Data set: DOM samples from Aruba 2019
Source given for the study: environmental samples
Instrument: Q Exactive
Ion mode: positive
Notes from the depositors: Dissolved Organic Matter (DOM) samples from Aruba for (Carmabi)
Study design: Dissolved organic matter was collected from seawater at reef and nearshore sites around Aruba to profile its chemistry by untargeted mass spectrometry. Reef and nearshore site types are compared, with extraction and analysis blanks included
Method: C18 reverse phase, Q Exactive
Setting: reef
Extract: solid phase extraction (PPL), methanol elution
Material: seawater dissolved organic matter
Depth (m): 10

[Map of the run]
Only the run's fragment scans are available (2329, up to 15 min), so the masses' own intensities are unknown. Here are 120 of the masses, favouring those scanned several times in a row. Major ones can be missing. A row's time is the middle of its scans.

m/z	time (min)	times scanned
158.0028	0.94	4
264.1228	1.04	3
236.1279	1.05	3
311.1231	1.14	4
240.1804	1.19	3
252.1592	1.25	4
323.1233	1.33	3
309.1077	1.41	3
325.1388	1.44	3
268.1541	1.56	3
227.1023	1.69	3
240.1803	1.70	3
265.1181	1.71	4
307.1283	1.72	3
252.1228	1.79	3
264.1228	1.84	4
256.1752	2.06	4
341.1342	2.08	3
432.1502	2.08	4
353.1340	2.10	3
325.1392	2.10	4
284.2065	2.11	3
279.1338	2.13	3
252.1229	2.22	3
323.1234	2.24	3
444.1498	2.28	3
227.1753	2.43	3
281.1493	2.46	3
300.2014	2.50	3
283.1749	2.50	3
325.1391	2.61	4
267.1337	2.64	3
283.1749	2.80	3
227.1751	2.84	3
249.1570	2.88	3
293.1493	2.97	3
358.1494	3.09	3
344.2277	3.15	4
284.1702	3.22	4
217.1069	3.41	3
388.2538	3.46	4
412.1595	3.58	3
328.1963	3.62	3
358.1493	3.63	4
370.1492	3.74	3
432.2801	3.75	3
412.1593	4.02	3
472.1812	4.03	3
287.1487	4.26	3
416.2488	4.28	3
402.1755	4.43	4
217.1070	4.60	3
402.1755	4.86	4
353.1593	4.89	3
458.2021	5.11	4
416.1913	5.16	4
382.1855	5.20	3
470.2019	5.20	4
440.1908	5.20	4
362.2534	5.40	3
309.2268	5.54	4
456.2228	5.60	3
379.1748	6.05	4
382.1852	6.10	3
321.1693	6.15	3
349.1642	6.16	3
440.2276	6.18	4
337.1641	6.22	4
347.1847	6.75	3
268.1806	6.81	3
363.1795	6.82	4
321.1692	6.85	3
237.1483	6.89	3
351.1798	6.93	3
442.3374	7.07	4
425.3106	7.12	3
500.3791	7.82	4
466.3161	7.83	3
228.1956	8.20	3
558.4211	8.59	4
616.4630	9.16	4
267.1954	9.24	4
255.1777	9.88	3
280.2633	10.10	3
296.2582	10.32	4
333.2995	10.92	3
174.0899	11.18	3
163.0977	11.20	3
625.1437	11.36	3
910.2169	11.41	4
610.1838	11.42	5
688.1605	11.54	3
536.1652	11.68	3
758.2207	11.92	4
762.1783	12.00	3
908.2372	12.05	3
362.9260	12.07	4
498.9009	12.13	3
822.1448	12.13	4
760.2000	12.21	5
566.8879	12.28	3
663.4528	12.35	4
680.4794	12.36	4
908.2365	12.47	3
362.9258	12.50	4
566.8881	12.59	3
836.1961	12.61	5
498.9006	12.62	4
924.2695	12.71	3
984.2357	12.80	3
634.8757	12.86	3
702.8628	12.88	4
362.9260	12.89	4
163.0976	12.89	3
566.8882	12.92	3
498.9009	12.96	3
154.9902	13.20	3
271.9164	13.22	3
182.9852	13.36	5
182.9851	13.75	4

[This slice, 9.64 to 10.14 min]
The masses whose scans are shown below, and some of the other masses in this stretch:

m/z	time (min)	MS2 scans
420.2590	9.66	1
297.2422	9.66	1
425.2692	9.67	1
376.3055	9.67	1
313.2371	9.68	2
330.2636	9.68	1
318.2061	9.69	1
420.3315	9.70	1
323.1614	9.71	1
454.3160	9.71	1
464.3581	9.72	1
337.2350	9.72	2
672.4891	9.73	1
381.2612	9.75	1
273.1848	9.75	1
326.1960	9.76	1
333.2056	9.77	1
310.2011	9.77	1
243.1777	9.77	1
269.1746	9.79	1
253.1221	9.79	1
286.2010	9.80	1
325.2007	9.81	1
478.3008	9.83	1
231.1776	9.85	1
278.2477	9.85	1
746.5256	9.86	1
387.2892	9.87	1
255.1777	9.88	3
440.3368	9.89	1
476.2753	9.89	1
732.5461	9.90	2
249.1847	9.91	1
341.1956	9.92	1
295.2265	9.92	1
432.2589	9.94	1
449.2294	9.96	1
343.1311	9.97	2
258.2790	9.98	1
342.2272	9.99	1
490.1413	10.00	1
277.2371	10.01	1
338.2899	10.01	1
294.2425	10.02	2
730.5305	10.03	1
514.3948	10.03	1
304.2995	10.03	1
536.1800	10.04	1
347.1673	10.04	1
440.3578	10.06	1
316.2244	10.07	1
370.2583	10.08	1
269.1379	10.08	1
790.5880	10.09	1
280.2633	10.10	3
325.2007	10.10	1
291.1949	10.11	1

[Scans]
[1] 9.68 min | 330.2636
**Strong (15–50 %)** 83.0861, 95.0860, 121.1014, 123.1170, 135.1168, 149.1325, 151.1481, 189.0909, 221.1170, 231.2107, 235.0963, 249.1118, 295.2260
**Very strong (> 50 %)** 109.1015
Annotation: Ion C18H36NO4+, likely [M+NH4]+ of C18H32O4; structure open. Estimated probability 0.96.
Peak assignments: 231.2107 C17H27+; 151.1481 C11H19+; 149.1325 C11H17+; 135.1168 C10H15+; 123.1170 C9H15+; 121.1014 C9H13+; 109.1015 C8H13+; 95.0860 C7H11+; 83.0861 C6H11+

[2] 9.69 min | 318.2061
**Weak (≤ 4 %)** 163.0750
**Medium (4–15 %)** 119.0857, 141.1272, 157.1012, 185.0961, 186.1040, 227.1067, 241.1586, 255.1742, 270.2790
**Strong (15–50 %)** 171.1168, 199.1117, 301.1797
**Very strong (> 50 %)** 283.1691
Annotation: Composition C19H28NO3+; not identified further. Estimated probability 1.00.
Peak assignments: 301.1797 C19H25O3+; 283.1691 C19H23O2+; 255.1742 C18H23O+; 241.1586 C17H21O+; 199.1117 C14H15O+; 185.0961 C13H13O+; 171.1168 C13H15+; 157.1012 C12H13+; 141.1272 C9H17O+; 119.0857 C9H11+

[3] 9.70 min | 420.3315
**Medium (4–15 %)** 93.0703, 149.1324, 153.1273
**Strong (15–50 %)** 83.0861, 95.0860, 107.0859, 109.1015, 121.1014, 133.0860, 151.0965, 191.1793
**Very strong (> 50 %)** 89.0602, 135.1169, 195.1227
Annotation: Ion C22H46NO6+, likely [M+NH4]+ of C22H42O6; structure open. Estimated probability 0.91.
Peak assignments: 195.1227 C8H19O5+; 191.1793 C14H23+; 153.1273 C10H17O+; 151.0965 C6H15O4+; 149.1324 C11H17+; 135.1169 C10H15+; 121.1014 C9H13+; 109.1015 C8H13+; 107.0859 C8H11+; 95.0860 C7H11+; 93.0703 C7H9+; 83.0861 C6H11+

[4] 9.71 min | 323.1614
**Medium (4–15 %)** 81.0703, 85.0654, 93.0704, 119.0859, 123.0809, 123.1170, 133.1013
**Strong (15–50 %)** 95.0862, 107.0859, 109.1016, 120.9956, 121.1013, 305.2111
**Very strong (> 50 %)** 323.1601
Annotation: Small ions: 133.1013 C10H13+, 123.1170 C9H15+, 123.0809 C8H11O+, 121.1013 C9H13+, 119.0859 C9H11+, 109.1016 C8H13+, 107.0859 C8H11+, 95.0862 C7H11+, 93.0704 C7H9+, 85.0654 C5H9O+, 81.0703 C6H9+. Formula: undetermined. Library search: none.

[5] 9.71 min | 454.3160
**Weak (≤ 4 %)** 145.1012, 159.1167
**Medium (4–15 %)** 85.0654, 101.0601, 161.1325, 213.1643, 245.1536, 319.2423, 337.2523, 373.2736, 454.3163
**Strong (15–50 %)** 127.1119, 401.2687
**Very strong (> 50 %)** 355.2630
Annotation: Composition C25H44NO6+; not identified further. Estimated probability 0.99.
Peak assignments: 454.3163 precursor; 401.2687 C25H37O4+; 373.2736 C24H37O3+; 355.2630 C24H35O2+; 337.2523 C24H33O+; 319.2423 C24H31+; 245.1536 C16H21O2+; 213.1643 C16H21+; 161.1325 C12H17+; 127.1119 C8H15O+; 101.0601 C5H9O2+; 85.0654 C5H9O+

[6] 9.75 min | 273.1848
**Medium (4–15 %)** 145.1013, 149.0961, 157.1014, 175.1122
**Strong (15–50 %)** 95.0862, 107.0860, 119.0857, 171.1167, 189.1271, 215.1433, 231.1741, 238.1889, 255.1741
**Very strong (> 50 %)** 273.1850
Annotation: Composition C18H25O2+; not identified further. Estimated probability 0.99.
Peak assignments: 273.1850 precursor; 255.1741 C18H23O+; 231.1741 C16H23O+; 215.1433 C15H19O+; 189.1271 C13H17O+; 175.1122 C12H15O+; 171.1167 C13H15+; 157.1014 C12H13+; 149.0961 C10H13O+; 145.1013 C11H13+; 119.0857 C9H11+; 107.0860 C8H11+; 95.0862 C7H11+

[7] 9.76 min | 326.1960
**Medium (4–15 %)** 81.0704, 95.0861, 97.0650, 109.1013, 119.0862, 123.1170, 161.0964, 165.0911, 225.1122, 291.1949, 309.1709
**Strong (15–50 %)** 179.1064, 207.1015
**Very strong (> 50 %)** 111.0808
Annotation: Tentative composition C17H28NO5+. Estimated probability 0.88.
Peak assignments: 309.1709 C17H25O5+; 225.1122 C12H17O4+; 207.1015 C12H15O3+; 179.1064 C11H15O2+; 165.0911 C10H13O2+; 161.0964 C11H13O+; 123.1170 C9H15+; 119.0862 C9H11+; 111.0808 C7H11O+; 109.1013 C8H13+; 97.0650 C6H9O+; 95.0861 C7H11+; 81.0704 C6H9+

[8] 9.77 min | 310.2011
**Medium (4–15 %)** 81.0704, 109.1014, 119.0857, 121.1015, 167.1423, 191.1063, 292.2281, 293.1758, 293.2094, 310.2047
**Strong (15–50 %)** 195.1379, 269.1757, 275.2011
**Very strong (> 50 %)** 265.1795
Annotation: Composition C17H28NO4+; not identified further. Estimated probability 0.99.
Peak assignments: 310.2047 precursor; 293.1758 C17H25O4+; 269.1757 C15H25O4+; 265.1795 C16H25O3+; 195.1379 C12H19O2+; 191.1063 C12H15O2+; 121.1015 C9H13+; 119.0857 C9H11+; 109.1014 C8H13+; 81.0704 C6H9+

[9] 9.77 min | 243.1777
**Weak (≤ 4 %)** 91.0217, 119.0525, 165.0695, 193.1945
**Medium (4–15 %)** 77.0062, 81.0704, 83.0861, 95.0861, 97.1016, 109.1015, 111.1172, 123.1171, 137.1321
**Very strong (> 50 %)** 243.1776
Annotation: Ion C14H27OS+, likely [M+H]+ of C14H26OS; structure open. Estimated probability 0.77.
Peak assignments: 243.1776 precursor; 193.1945 C14H25+; 137.1321 C10H17+; 123.1171 C9H15+; 119.0525 C5H11OS+; 111.1172 C8H15+; 109.1015 C8H13+; 97.1016 C7H13+; 95.0861 C7H11+; 91.0217 C3H7OS+; 83.0861 C6H11+; 81.0704 C6H9+; 77.0062 C2H5OS+

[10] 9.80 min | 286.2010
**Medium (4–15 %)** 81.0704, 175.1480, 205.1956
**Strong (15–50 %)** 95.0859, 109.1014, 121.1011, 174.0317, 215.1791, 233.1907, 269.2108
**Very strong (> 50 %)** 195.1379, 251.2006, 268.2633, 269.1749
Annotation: Ion C15H28NO4+, likely [M+NH4]+ of C15H24O4; structure open. Estimated probability 0.92.
Peak assignments: 269.1749 C15H25O4+; 195.1379 C12H19O2+; 175.1480 C13H19+; 121.1011 C9H13+; 109.1014 C8H13+; 95.0859 C7H11+; 81.0704 C6H9+

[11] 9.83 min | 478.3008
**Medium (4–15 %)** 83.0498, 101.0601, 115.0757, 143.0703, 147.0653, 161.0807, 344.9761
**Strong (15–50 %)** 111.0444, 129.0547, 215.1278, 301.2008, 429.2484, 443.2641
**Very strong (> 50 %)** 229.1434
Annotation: Ion C23H44NO9+, likely [M+NH4]+ of C23H40O9; structure open. Estimated probability 0.99.
Peak assignments: 443.2641 C23H39O8+; 429.2484 C22H37O8+; 301.2008 C16H29O5+; 229.1434 C12H21O4+; 215.1278 C11H19O4+; 161.0807 C7H13O4+; 147.0653 C6H11O4+; 143.0703 C7H11O3+; 129.0547 C6H9O3+; 115.0757 C6H11O2+; 111.0444 C6H7O2+; 101.0601 C5H9O2+; 83.0498 C5H7O+

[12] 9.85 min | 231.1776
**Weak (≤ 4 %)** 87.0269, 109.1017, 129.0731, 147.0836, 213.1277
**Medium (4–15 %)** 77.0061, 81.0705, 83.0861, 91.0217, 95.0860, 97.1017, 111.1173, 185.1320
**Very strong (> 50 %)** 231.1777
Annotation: Ion C13H27OS+, likely [M+H]+ of C13H26OS; structure open. Estimated probability 0.94.
Peak assignments: 231.1777 precursor; 147.0836 C7H15OS+; 129.0731 C7H13S+; 111.1173 C8H15+; 109.1017 C8H13+; 97.1017 C7H13+; 95.0860 C7H11+; 91.0217 C3H7OS+; 87.0269 C4H7S+; 83.0861 C6H11+; 81.0705 C6H9+; 77.0061 C2H5OS+

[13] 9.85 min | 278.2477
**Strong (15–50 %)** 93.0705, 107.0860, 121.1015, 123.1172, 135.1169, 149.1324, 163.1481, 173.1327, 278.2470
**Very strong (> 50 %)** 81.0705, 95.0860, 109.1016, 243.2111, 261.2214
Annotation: Composition C18H32NO+; not identified further. Estimated probability 0.96.
Peak assignments: 278.2470 precursor; 261.2214 C18H29O+; 243.2111 C18H27+; 163.1481 C12H19+; 149.1324 C11H17+; 135.1169 C10H15+; 123.1172 C9H15+; 121.1015 C9H13+; 109.1016 C8H13+; 107.0860 C8H11+; 95.0860 C7H11+; 93.0705 C7H9+; 81.0705 C6H9+

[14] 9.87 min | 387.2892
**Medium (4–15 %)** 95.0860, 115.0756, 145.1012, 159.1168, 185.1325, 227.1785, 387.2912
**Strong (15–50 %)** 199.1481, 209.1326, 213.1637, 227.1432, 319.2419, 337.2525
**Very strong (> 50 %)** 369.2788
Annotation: Composition C25H39O3+; not identified further. Estimated probability 1.00.
Peak assignments: 387.2912 precursor; 369.2788 C25H37O2+; 337.2525 C24H33O+; 319.2419 C24H31+; 227.1432 C16H19O+; 213.1637 C16H21+; 209.1326 C16H17+; 199.1481 C15H19+; 185.1325 C14H17+; 159.1168 C12H15+; 145.1012 C11H13+; 115.0756 C6H11O2+; 95.0860 C7H11+

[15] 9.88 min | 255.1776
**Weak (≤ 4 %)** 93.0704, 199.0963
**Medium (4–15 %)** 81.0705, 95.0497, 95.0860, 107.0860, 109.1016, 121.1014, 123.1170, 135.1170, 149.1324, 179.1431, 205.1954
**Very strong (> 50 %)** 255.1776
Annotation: Tentative composition C15H27OS+. Estimated probability 0.76.
Peak assignments: 255.1776 precursor; 205.1954 C15H25+; 179.1431 C12H19O+; 149.1324 C11H17+; 135.1170 C10H15+; 123.1170 C9H15+; 121.1014 C9H13+; 109.1016 C8H13+; 107.0860 C8H11+; 95.0860 C7H11+; 95.0497 C6H7O+; 93.0704 C7H9+; 81.0705 C6H9+

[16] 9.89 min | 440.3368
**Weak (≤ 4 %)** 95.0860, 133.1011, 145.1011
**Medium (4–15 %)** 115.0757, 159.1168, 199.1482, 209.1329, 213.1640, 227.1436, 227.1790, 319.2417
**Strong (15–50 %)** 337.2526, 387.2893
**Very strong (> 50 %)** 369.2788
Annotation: Tentative: Cholic Acid, Methyl Ester (C25H42O5, [M+NH4]+), COC(=O)CCC(C)C1CCC2C3C(O)CC4CC(O)CCC4(C)C3CC(O)C12C, or a close isomer.
Peak assignments: 387.2893 C25H39O3+; 369.2788 C25H37O2+; 337.2526 C24H33O+; 213.1640 C16H21+; 209.1329 C16H17+; 199.1482 C15H19+; 159.1168 C12H15+; 115.0757 C6H11O2+

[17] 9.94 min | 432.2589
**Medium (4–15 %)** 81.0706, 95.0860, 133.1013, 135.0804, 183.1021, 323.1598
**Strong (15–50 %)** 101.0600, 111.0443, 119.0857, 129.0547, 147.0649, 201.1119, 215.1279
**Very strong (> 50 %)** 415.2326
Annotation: Ion C21H38NO8+, likely [M+NH4]+ of C21H34O8; structure open. Estimated probability 0.96.
Peak assignments: 415.2326 C21H35O8+; 215.1279 C11H19O4+; 201.1119 C10H17O4+; 183.1021 C10H15O3+; 147.0649 C6H11O4+; 135.0804 C9H11O+; 133.1013 C10H13+; 129.0547 C6H9O3+; 119.0857 C9H11+; 111.0443 C6H7O2+; 101.0600 C5H9O2+; 95.0860 C7H11+; 81.0706 C6H9+

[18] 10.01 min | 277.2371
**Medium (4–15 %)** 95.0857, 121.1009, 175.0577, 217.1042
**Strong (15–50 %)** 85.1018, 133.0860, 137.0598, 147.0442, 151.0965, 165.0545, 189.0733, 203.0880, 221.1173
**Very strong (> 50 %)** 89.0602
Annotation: Ion C15H33O4+, likely [M+H]+ of C15H32O4; structure open. Estimated probability 0.96.
Possible structures for C15H32O4 [M+H]+ (probability): 2-[2-(2-nonoxyethoxy)ethoxy]ethanol, CCCCCCCCCOCCOCCOCCO: 0.16; other: 0.84
Peak assignments: 151.0965 C6H15O4+; 121.1009 C9H13+; 95.0857 C7H11+; 85.1018 C6H13+

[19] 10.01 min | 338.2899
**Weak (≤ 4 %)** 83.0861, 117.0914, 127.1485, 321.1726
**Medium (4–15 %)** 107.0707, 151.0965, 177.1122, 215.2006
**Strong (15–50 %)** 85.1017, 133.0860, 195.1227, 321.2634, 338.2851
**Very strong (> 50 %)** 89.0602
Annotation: Ion C17H40NO5+, likely [M+NH4]+ of C17H36O5; structure open. Estimated probability 1.00.
Possible structures for C17H36O5 [M+NH4]+ (probability): 2-[2-[2-(2-nonoxyethoxy)ethoxy]ethoxy]ethanol, CCCCCCCCCOCCOCCOCCOCCO: 0.34; 2-[2-[2-[2-(7-methyloctoxy)ethoxy]ethoxy]ethoxy]ethanol, CC(C)CCCCCCOCCOCCOCCOCCO: 0.06; other: 0.60
Peak assignments: 321.2634 C17H37O5+; 195.1227 C8H19O5+; 151.0965 C6H15O4+; 107.0707 C4H11O3+; 85.1017 C6H13+

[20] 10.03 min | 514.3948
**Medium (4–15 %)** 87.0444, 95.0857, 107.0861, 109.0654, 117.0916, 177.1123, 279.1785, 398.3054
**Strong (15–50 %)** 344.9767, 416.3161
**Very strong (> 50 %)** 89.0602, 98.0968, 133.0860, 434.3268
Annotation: Composition C25H56NO9+; not identified further. This scan alone may not settle the call. Estimated probability 0.95.
Peak assignments: 177.1123 C8H17O4+; 133.0860 C6H13O3+; 117.0916 C6H13O2+; 109.0654 C7H9O+; 107.0861 C8H11+; 95.0857 C7H11+; 89.0602 C4H9O2+; 87.0444 C4H7O2+

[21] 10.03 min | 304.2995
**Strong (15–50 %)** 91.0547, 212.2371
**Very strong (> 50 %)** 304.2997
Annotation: Benzododecinium, CCCCCCCCCCCC[N+](C)(C)Cc1ccccc1 or a close isomer (C21H38N, [M]+). Estimated probability 0.97.
Peak assignments: 304.2997 precursor; 212.2371 C14H30N+; 91.0547 C7H7+

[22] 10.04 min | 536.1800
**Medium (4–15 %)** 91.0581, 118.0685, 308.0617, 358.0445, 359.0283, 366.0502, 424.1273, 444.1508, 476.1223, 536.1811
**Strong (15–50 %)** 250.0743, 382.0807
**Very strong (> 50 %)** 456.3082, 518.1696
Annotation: Precursor loses H2O to 518.1696. Formula: undetermined. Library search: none.

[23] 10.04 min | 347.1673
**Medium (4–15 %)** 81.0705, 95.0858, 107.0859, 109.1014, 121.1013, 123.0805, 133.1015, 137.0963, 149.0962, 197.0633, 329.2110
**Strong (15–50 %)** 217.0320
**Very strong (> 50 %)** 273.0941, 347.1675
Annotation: Small ions: 149.0962 C10H13O+, 137.0963 C9H13O+, 133.1015 C10H13+, 123.0805 C8H11O+, 121.1013 C9H13+, 109.1014 C8H13+, 107.0859 C8H11+, 95.0858 C7H11+, 81.0705 C6H9+. Tentative formulas, best first: C20H27O3S+ 0.33; C14H28NaO8+ 0.15. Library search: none.

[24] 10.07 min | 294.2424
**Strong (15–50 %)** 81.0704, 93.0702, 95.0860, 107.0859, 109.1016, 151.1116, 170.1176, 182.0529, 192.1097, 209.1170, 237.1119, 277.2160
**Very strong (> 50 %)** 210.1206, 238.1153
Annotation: Composition C18H32NO2+; not identified further. This scan alone may not settle the call. Estimated probability 0.98.
Peak assignments: 277.2160 C18H29O2+; 170.1176 C9H16NO2+; 151.1116 C10H15O+; 109.1016 C8H13+; 107.0859 C8H11+; 95.0860 C7H11+; 93.0702 C7H9+; 81.0704 C6H9+

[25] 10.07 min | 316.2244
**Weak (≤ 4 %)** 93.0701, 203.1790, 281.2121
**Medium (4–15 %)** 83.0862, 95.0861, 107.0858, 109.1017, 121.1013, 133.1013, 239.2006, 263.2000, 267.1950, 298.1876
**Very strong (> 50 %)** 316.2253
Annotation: Composition C18H31NNaO2+; not identified further. Another ion of the same compound would help confirm this. Estimated probability 0.94.
Peak assignments: 316.2253 precursor; 263.2000 C17H27O2+; 239.2006 C15H27O2+; 203.1790 C15H23+; 133.1013 C10H13+; 121.1013 C9H13+; 109.1017 C8H13+; 107.0858 C8H11+; 95.0861 C7H11+; 93.0701 C7H9+; 83.0862 C6H11+

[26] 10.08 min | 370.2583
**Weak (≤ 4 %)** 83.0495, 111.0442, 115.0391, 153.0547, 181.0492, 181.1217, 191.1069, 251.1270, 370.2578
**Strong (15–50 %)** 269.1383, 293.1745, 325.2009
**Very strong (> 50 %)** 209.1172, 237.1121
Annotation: Tentative composition C20H36NO5+. Estimated probability 0.58.
Peak assignments: 370.2578 precursor; 325.2009 C18H29O5+; 293.1745 C17H25O4+; 269.1383 C14H21O5+; 209.1172 C12H17O3+

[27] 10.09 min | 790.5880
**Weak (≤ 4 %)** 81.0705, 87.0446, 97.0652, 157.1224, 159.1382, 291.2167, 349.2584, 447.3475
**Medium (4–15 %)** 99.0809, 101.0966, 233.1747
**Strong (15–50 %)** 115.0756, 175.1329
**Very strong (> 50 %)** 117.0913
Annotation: Likely CC(O)COC(C)COC(C)COC(C)COC(C)COC(C)COC(C)COC(C)COC(C)COC(C)COC(C)COC(C)COC(C)CO (C39H80O14, [M+NH4]+). Estimated probability 0.76.
Possible structures for C39H80O14 [M+NH4]+ (probability): CC(O)COC(C)COC(C)COC(C)COC(C)COC(C)COC(C)COC(C)COC(C)COC(C)COC(C)COC(C)COC(C)CO: 0.76; other: 0.24
Peak assignments: 233.1747 C12H25O4+; 175.1329 C9H19O3+; 117.0913 C6H13O2+; 115.0756 C6H11O2+; 101.0966 C6H13O+; 99.0809 C6H11O+

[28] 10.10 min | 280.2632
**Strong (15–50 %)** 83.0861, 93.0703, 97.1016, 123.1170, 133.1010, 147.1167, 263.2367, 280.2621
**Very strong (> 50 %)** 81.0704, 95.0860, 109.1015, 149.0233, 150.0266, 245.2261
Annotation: Composition C18H34NO+; not identified further. Estimated probability 0.97. Likely class: Fatty Acyls.
Peak assignments: 280.2621 precursor; 263.2367 C18H31O+; 245.2261 C18H29+; 147.1167 C11H15+; 133.1010 C10H13+; 123.1170 C9H15+; 109.1015 C8H13+; 97.1016 C7H13+; 95.0860 C7H11+; 93.0703 C7H9+; 83.0861 C6H11+; 81.0704 C6H9+

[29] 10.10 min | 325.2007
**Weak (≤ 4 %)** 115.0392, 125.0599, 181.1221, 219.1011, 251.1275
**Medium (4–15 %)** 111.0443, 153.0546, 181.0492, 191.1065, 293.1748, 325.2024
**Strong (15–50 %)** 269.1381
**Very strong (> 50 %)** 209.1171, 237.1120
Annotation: Ion C18H29O5+, likely [M+H]+ of C18H28O5; structure open. Estimated probability 0.84.
Peak assignments: 325.2024 precursor; 293.1748 C17H25O4+; 269.1381 C14H21O5+; 237.1120 C13H17O4+; 209.1171 C12H17O3+; 191.1065 C12H15O2+; 181.0492 C9H9O4+; 153.0546 C8H9O3+; 111.0443 C6H7O2+

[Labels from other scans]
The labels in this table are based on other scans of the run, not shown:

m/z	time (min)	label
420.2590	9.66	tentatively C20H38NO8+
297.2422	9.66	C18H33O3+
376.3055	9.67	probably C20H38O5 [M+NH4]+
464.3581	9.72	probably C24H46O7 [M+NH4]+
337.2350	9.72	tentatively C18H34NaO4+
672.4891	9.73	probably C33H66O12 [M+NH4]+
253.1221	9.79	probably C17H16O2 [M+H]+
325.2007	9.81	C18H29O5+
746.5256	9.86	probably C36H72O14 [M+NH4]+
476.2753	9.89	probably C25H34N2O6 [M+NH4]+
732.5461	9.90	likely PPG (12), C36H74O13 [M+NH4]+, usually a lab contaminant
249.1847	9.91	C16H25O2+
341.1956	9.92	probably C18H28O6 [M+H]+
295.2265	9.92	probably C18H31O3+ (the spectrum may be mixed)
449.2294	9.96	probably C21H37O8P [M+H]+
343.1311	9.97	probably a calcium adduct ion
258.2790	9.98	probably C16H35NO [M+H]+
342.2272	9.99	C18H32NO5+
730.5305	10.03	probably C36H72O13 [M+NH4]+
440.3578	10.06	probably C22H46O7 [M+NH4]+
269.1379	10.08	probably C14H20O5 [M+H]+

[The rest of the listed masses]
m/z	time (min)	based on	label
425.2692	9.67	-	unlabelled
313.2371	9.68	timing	probably [M+H]+ of the molecule that gives 330.2636 (C18H32O4)
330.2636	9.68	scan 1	probably C18H32O4 [M+NH4]+
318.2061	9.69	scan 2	C19H28NO3+
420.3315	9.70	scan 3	probably C22H42O6 [M+NH4]+
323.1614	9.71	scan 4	unlabelled
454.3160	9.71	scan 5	C25H44NO6+
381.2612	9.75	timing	probably [M+Na]+ of the molecule that gives 376.3055 (C20H38O5)
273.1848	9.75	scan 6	C18H25O2+
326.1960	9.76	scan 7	tentatively C17H28NO5+
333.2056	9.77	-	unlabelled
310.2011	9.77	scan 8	C17H28NO4+
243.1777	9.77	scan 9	probably C14H26OS [M+H]+
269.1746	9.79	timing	probably [M+H]+ of the molecule that gives 286.2010 (C15H24O4)
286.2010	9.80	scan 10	probably C15H24O4 [M+NH4]+
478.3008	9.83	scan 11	probably C23H40O9 [M+NH4]+
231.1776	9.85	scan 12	probably C13H26OS [M+H]+
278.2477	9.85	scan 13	C18H32NO+
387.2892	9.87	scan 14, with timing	probably [M+H-2H2O]+ of the molecule that gives 440.3368 (tentatively Cholic Acid, Methyl Ester or an isomer)
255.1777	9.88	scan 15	tentatively C15H27OS+
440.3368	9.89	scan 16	tentatively Cholic Acid, Methyl Ester or an isomer, C25H42O5 [M+NH4]+
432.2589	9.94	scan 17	probably C21H34O8 [M+NH4]+
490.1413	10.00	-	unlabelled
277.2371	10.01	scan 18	probably C15H32O4 [M+H]+
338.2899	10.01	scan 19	probably C17H36O5 [M+NH4]+
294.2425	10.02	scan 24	probably C18H32NO2+
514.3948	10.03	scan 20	probably C25H56NO9+
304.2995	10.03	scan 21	Benzododecinium or an isomer, C21H38N [M]+, usually a lab contaminant
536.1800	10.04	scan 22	unlabelled
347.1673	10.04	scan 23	unlabelled
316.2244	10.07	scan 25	probably C18H31NNaO2+
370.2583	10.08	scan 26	tentatively C20H36NO5+
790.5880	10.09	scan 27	likely CC(O)COC(C)COC(C)COC(C)COC(C)COC(C)COC(C)COC(C)COC(C)COC(C)COC(C)COC(C)COC(C)CO, C39H80O14 [M+NH4]+, usually a lab contaminant
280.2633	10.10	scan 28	C18H34NO+
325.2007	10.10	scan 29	probably C18H28O5 [M+H]+
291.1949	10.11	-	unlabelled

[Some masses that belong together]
- At 9.67 min, 2 masses probably come from one molecule, C20H38O5: 376.3055 [M+NH4]+ and 381.2612 [M+Na]+.
- At 9.68 min, 2 masses probably come from one molecule, C18H32O4: 330.2636 [M+NH4]+ and 313.2371 [M+H]+.
- At 9.80 min, 2 masses probably come from one molecule, C15H24O4: 286.2010 [M+NH4]+ and 269.1746 [M+H]+.
- At 9.89 min, 2 masses probably come from one molecule, tentatively Cholic Acid, Methyl Ester or an isomer (C25H42O5): 440.3368 [M+NH4]+ and 387.2892 [M+H-2H2O]+.